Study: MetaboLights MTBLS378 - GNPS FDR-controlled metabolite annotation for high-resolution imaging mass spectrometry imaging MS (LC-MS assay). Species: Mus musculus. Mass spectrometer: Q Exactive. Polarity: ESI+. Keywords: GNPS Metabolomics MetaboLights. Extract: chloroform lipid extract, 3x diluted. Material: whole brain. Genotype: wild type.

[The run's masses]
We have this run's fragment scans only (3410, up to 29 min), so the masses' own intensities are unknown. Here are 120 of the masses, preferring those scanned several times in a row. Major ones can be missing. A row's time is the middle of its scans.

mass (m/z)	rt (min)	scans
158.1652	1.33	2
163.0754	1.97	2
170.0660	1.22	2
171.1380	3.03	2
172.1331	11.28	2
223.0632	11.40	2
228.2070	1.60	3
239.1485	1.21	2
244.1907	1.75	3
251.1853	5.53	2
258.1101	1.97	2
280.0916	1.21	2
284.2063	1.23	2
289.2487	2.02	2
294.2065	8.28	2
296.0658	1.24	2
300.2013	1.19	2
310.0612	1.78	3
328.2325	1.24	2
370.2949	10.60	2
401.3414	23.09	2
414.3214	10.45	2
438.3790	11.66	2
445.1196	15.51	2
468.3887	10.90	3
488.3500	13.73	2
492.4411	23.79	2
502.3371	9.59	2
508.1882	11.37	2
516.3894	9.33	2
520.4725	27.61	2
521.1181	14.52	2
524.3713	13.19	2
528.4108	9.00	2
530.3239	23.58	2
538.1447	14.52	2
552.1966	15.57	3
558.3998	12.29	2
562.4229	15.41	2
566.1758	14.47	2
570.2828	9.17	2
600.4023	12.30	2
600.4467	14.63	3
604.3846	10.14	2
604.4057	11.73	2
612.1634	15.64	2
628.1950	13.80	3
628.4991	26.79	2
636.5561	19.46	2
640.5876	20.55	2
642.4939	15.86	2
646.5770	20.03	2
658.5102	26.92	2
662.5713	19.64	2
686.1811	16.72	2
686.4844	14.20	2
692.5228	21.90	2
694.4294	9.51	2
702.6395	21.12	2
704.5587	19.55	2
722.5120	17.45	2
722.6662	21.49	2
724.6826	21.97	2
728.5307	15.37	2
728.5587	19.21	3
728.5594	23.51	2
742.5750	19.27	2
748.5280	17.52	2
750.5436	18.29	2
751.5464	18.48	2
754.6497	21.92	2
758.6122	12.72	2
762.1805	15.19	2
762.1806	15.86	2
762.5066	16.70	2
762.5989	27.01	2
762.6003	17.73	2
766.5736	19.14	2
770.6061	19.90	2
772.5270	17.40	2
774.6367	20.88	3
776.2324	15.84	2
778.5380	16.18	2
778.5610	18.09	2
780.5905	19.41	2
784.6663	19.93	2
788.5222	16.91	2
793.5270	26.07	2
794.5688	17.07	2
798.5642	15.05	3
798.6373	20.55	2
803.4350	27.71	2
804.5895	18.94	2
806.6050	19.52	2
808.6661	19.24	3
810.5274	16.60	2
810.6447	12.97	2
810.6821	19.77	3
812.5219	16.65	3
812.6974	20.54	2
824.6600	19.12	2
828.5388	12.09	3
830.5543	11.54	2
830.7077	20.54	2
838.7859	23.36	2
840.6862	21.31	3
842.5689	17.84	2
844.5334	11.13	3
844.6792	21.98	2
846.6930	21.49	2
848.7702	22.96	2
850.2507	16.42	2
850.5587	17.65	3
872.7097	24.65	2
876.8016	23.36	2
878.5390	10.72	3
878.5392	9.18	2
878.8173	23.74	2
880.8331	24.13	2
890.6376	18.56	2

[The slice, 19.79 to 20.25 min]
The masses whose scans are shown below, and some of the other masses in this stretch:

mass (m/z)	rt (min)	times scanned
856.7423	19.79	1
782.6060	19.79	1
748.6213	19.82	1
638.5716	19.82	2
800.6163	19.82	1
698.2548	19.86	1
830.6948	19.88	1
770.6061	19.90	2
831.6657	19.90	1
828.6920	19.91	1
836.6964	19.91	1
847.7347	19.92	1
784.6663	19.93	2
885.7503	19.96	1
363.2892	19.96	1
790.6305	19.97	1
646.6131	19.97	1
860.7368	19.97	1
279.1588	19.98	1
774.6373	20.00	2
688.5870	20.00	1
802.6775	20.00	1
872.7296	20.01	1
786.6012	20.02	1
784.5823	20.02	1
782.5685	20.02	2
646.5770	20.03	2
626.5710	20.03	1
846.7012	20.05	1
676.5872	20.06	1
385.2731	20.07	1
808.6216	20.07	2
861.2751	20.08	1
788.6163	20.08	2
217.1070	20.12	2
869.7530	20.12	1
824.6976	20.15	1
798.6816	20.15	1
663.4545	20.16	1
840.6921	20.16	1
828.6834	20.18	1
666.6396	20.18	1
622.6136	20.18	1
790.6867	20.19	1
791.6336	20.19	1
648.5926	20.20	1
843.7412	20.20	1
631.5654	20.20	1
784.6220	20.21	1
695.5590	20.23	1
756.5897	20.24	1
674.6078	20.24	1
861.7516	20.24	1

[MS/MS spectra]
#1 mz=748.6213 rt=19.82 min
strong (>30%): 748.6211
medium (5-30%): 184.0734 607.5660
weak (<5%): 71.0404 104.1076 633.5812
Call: Level 3: PC O-34:0 | C42H86NO7P | [M+H]+.
Peak formulas, by exact mass: 748.6211 = precursor | 633.5812 = C41H77O4+ | 607.5660 = C39H75O4+ | 184.0734 = C5H15NO4P+ | 104.1076 = C5H14NO+

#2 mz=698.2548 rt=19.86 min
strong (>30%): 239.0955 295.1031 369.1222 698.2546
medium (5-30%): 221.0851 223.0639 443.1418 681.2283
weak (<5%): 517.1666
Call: Reads as siloxane background ion. A better scan would help confirm this.

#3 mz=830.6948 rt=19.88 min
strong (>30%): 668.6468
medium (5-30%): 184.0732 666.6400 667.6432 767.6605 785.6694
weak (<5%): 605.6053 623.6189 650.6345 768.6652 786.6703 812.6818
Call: Mass differences fit CH3NO to 785.6694, C6H10O5 to 668.6468.

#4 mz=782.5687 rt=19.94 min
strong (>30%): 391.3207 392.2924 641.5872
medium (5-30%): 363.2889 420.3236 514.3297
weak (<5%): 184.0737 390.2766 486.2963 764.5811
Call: Tentative composition C42H82NNaO8P+.
Peak formulas, by exact mass: 641.5872 = C41H78NaO3+

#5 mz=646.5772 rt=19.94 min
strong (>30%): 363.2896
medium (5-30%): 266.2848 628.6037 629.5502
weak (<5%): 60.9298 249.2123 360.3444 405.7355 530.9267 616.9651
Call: Tentative composition C41H76NO4+.
Peak formulas, by exact mass: 629.5502 = C41H73O4+ | 363.2896 = C23H39O3+ | 266.2848 = C18H36N+

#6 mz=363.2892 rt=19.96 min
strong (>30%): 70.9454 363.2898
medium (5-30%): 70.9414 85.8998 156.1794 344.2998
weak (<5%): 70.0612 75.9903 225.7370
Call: Tentative composition C23H39O3+. Possibly formed in the source.

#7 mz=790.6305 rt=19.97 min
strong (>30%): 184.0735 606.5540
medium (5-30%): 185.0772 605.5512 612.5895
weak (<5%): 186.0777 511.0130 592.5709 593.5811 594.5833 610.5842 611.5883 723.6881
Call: Level 3: PC 36:0 | C44H88NO8P | [M+H]+.
Peak formulas, by exact mass: 606.5540 = C35H77NO4P+ | 605.5512 = C39H73O4+ | 184.0735 = C5H15NO4P+

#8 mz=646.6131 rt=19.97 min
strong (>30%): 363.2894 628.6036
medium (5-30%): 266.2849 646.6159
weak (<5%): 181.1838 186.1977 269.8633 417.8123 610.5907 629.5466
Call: A weak lead: Cer 42:3;O2, C42H79NO3, [M+H]+.
Peak formulas, by exact mass: 646.6159 = precursor | 628.6036 = C42H78NO2+ | 363.2894 = C23H39O3+ | 266.2849 = C18H36N+

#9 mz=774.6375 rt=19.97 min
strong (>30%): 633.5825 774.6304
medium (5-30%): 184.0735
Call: Ion C44H89NO7P+, likely [M+H]+ of C44H88NO7P; structure open. A better scan would help confirm this.
Peak formulas, by exact mass: 774.6304 = precursor | 633.5825 = C41H77O4+ | 184.0735 = C5H15NO4P+

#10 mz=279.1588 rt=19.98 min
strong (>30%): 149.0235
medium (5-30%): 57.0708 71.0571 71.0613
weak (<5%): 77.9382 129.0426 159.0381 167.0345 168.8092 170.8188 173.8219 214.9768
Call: Small ions: 71.0613 C3H7N2+, 57.0708 C4H9+. Tentative formulas, best first: C10H24N4O3P+, score 0.11.

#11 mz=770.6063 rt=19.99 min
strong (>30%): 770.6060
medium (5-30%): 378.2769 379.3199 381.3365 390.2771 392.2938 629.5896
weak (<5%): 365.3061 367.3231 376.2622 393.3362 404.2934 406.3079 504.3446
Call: Appears at about the same time as scan 1, and together they fit one molecule, C42H86NO7P, as [M+H]+ there and [M+Na]+ here. Without that clue: Ion C44H85NO7P+, likely [M+H]+ of C44H84NO7P; structure open.
Peak formulas, by exact mass: 770.6060 = precursor | 629.5896 = C42H77O3+ | 504.3446 = C26H51NO6P+ | 393.3362 = C25H45O3+ | 381.3365 = C24H45O3+ | 379.3199 = C24H43O3+ | 367.3231 = C23H43O3+ | 365.3061 = C23H41O3+

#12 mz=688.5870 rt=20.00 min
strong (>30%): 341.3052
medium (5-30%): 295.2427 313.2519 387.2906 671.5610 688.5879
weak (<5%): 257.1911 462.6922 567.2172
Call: Ion C43H78NO5+, likely [M+NH4]+ of C43H74O5; structure open. Class: Glycerolipids.
Peak formulas, by exact mass: 688.5879 = precursor | 671.5610 = C43H75O5+ | 387.2906 = C25H39O3+ | 341.3052 = C21H41O3+ | 313.2519 = C22H33O+ | 295.2427 = C22H31+

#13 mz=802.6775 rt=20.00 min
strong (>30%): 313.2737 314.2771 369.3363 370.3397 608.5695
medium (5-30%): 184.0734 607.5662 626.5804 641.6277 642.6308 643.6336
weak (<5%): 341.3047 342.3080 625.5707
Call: Composition C46H92NO9+; not identified further. A better scan would help confirm this.
Peak formulas, by exact mass: 641.6277 = C44H81O2+ | 607.5662 = C39H75O4+ | 369.3363 = C23H45O3+ | 313.2737 = C19H37O3+

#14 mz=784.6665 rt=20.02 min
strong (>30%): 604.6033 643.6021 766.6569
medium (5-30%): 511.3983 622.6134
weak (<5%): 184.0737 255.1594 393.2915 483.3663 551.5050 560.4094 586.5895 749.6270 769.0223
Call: Ion C46H90NO8+, likely [M+H]+ of C46H89NO8; structure open.
Peak formulas, by exact mass: 766.6569 = C46H88NO7+ | 643.6021 = C43H79O3+ | 622.6134 = C40H80NO3+ | 604.6033 = C40H78NO2+ | 551.5050 = C35H67O4+ | 511.3983 = C30H55O6+

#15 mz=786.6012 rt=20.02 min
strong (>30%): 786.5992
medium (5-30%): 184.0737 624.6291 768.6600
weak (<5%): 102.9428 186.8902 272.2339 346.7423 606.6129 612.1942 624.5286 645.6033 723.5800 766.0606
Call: PC 36:2, C44H84NO8P, [M+H]+; phosphatidylcholine by its class-specific fragments.
Peak formulas, by exact mass: 786.5992 = precursor | 624.6291 = C40H82NO3+ | 184.0737 = C5H15NO4P+

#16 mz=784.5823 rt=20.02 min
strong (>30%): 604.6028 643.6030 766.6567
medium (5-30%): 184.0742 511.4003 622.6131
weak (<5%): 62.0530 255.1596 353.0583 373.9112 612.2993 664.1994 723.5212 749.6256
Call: Tentative composition C44H83NO8P+.
Peak formulas, by exact mass: 643.6030 = C43H79O3+ | 622.6131 = C40H80NO3+ | 604.6028 = C40H78NO2+ | 184.0742 = C5H15NO4P+

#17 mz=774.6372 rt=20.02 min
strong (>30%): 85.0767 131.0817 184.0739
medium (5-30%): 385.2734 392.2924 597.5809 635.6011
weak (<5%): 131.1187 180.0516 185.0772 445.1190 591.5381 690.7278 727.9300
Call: Tentative composition C44H89NO7P+.

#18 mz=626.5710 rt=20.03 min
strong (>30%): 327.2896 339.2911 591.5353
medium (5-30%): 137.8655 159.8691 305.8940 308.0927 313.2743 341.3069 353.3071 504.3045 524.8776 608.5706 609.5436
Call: DG 35:1, C38H72O5, [M+NH4]+; diacylglycerol by its class-specific fragments.
Peak formulas, by exact mass: 609.5436 = C38H73O5+ | 591.5353 = C38H71O4+ | 353.3071 = C22H41O3+ | 341.3069 = C21H41O3+ | 339.2911 = C21H39O3+ | 327.2896 = C20H39O3+ | 313.2743 = C19H37O3+

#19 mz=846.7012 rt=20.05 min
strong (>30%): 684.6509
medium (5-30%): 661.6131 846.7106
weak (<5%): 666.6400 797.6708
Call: Probably HexCer 42:0;O4, C48H95NO10, as [M+H]+.
Peak formulas, by exact mass: 846.7106 = precursor | 684.6509 = C42H86NO5+

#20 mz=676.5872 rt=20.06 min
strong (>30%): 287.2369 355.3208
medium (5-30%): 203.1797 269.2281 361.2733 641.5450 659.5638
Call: diacylglycerol; DG 19:0_20:4; C42H74O5; [M+NH4]+.
Peak formulas, by exact mass: 659.5638 = C42H75O5+ | 361.2733 = C23H37O3+ | 355.3208 = C22H43O3+ | 287.2369 = C20H31O+ | 269.2281 = C20H29+ | 203.1797 = C15H23+

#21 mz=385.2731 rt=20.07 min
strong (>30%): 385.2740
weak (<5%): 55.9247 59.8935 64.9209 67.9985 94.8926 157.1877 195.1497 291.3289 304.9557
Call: Composition C25H37O3+; not identified further. A better scan would help confirm this.

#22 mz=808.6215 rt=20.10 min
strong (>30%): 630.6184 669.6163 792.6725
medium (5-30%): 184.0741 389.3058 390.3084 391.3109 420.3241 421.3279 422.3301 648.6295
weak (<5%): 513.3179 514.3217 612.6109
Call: Composition C47H87NO7P+; not identified further. A better scan would help confirm this.
Peak formulas, by exact mass: 648.6295 = C42H82NO3+ | 630.6184 = C42H80NO2+ | 612.6109 = C42H78NO+ | 422.3301 = C25H44NO4+ | 389.3058 = C25H41O3+ | 184.0741 = C5H15NO4P+

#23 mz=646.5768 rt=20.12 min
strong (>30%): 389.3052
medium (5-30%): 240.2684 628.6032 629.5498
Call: Tentative composition C41H76NO4+.
Peak formulas, by exact mass: 629.5498 = C41H73O4+ | 389.3052 = C25H41O3+ | 240.2684 = C16H34N+

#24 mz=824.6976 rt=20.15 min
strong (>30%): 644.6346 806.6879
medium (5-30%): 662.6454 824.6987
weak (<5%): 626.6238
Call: Lipid HexCer 43:2;O2 (C49H93NO8, [M+H]+); chains and positions are not fixed.
Peak formulas, by exact mass: 824.6987 = precursor | 806.6879 = C49H92NO7+ | 662.6454 = C43H84NO3+ | 644.6346 = C43H82NO2+

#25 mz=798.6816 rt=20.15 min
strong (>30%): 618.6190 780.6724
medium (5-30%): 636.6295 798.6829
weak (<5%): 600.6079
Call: Ion C47H92NO8+, likely [M+H]+ of C47H91NO8; structure open.
Peak formulas, by exact mass: 798.6829 = precursor | 780.6724 = C47H90NO7+ | 636.6295 = C41H82NO3+ | 618.6190 = C41H80NO2+

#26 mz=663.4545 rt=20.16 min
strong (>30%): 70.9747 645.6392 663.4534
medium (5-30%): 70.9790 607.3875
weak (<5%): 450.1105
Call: Composition C42H64O4P+; not identified further. A better scan would help confirm this. Some main peaks are unassigned, so the spectrum may be mixed.

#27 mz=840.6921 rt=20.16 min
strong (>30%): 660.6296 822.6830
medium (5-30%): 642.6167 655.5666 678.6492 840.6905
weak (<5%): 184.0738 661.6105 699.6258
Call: Probably HexCer 43:2;O3, C49H93NO9, as [M+H]+.
Peak formulas, by exact mass: 840.6905 = precursor | 822.6830 = C49H92NO8+ | 660.6296 = C43H82NO3+ | 642.6167 = C43H80NO2+

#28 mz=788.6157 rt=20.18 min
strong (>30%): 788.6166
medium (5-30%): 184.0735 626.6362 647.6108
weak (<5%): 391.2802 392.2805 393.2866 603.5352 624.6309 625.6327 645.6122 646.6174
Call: PC 36:1, C44H86NO8P, [M+H]+; phosphatidylcholine by its class-specific fragments.
Peak formulas, by exact mass: 788.6166 = precursor | 647.6108 = C39H84O4P+ | 624.6309 = C40H82NO3+ | 603.5352 = C39H71O4+ | 184.0735 = C5H15NO4P+

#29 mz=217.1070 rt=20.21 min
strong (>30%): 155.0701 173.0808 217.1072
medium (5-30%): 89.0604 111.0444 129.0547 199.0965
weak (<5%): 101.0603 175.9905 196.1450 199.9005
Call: [M+H]+ of C10H16O5; a weak lead is Lactone G (AA-DEG), O=C1CCCCC(=O)OCCOCCO1 or something close to it.
Structure candidates, most likely first: Lactone G (AA-DEG), O=C1CCCCC(=O)OCCOCCO1 as [M+H]+, p=0.32 | bis(2-hydroxyethyl) hexanedioate, O=C(CCCCC(=O)OCCO)OCCO as [M+H-H2O]+, p=0.07 | 6-[2-(2-hydroxyethoxy)ethoxy]-6-oxohexanoic acid, O=C(O)CCCCC(=O)OCCOCCO as [M+H-H2O]+, p=0.06 | none of these, p=0.55
Peak formulas, by exact mass: 217.1072 = precursor | 199.0965 = C10H15O4+ | 173.0808 = C8H13O4+ | 155.0701 = C8H11O3+ | 129.0547 = C6H9O3+ | 111.0444 = C6H7O2+ | 101.0603 = C5H9O2+ | 89.0604 = C4H9O2+

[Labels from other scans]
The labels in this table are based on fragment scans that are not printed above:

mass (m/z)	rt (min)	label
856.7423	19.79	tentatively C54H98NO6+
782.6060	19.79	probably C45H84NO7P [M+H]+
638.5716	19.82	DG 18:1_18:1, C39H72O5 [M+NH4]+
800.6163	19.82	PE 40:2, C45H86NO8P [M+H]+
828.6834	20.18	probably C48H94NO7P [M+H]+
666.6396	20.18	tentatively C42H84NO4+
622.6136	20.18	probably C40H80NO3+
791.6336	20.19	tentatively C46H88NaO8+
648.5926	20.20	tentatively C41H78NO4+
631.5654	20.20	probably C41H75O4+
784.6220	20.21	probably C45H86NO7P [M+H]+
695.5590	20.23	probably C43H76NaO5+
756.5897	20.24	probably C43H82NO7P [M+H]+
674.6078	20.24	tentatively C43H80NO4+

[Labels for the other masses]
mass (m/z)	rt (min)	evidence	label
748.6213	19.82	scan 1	PC O-34:0, C42H86NO7P [M+H]+
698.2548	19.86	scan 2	probably a siloxane background ion
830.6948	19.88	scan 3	not assigned
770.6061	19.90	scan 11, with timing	probably C44H84NO7P [M+H]+, though it may just be [M+Na]+ of the molecule that gives 748.6213 (PC O-34:0)
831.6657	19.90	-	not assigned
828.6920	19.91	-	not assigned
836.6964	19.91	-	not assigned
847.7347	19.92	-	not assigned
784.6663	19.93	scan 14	probably C46H89NO8 [M+H]+
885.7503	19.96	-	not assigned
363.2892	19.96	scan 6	tentatively C23H39O3+
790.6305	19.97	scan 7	PC 36:0, C44H88NO8P [M+H]+
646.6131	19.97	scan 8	tentatively Cer 42:3;O2, C42H79NO3 [M+H]+
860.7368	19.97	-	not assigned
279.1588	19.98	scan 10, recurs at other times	not assigned (perhaps background, or a peak's tail)
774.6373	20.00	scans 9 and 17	probably C44H88NO7P [M+H]+
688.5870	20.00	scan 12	probably C43H74O5 [M+NH4]+
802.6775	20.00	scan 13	probably C46H92NO9+
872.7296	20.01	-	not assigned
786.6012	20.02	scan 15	PC 36:2, C44H84NO8P [M+H]+
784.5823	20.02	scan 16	tentatively C44H83NO8P+
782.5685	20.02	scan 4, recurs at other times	tentatively C42H82NNaO8P+ (perhaps background, or a peak's tail)
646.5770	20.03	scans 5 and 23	tentatively C41H76NO4+
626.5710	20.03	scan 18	DG 35:1, C38H72O5 [M+NH4]+
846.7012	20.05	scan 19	likely HexCer 42:0;O4, C48H95NO10 [M+H]+
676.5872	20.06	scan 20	DG 19:0_20:4, C42H74O5 [M+NH4]+
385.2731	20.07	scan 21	probably C25H37O3+
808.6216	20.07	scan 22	probably C47H87NO7P+
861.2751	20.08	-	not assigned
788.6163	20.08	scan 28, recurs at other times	PC 36:1, C44H86NO8P [M+H]+ (perhaps background, or a peak's tail)
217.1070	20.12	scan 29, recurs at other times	tentatively Lactone G (AA-DEG) or an isomer, C10H16O5 [M+H]+, usually a lab contaminant (perhaps background, or a peak's tail)
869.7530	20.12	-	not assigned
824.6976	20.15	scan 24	HexCer 43:2;O2, C49H93NO8 [M+H]+
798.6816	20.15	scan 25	probably C47H91NO8 [M+H]+
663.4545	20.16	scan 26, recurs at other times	probably C42H64O4P+ (the spectrum may be mixed) (perhaps background, or a peak's tail)
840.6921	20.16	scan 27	likely HexCer 43:2;O3, C49H93NO9 [M+H]+
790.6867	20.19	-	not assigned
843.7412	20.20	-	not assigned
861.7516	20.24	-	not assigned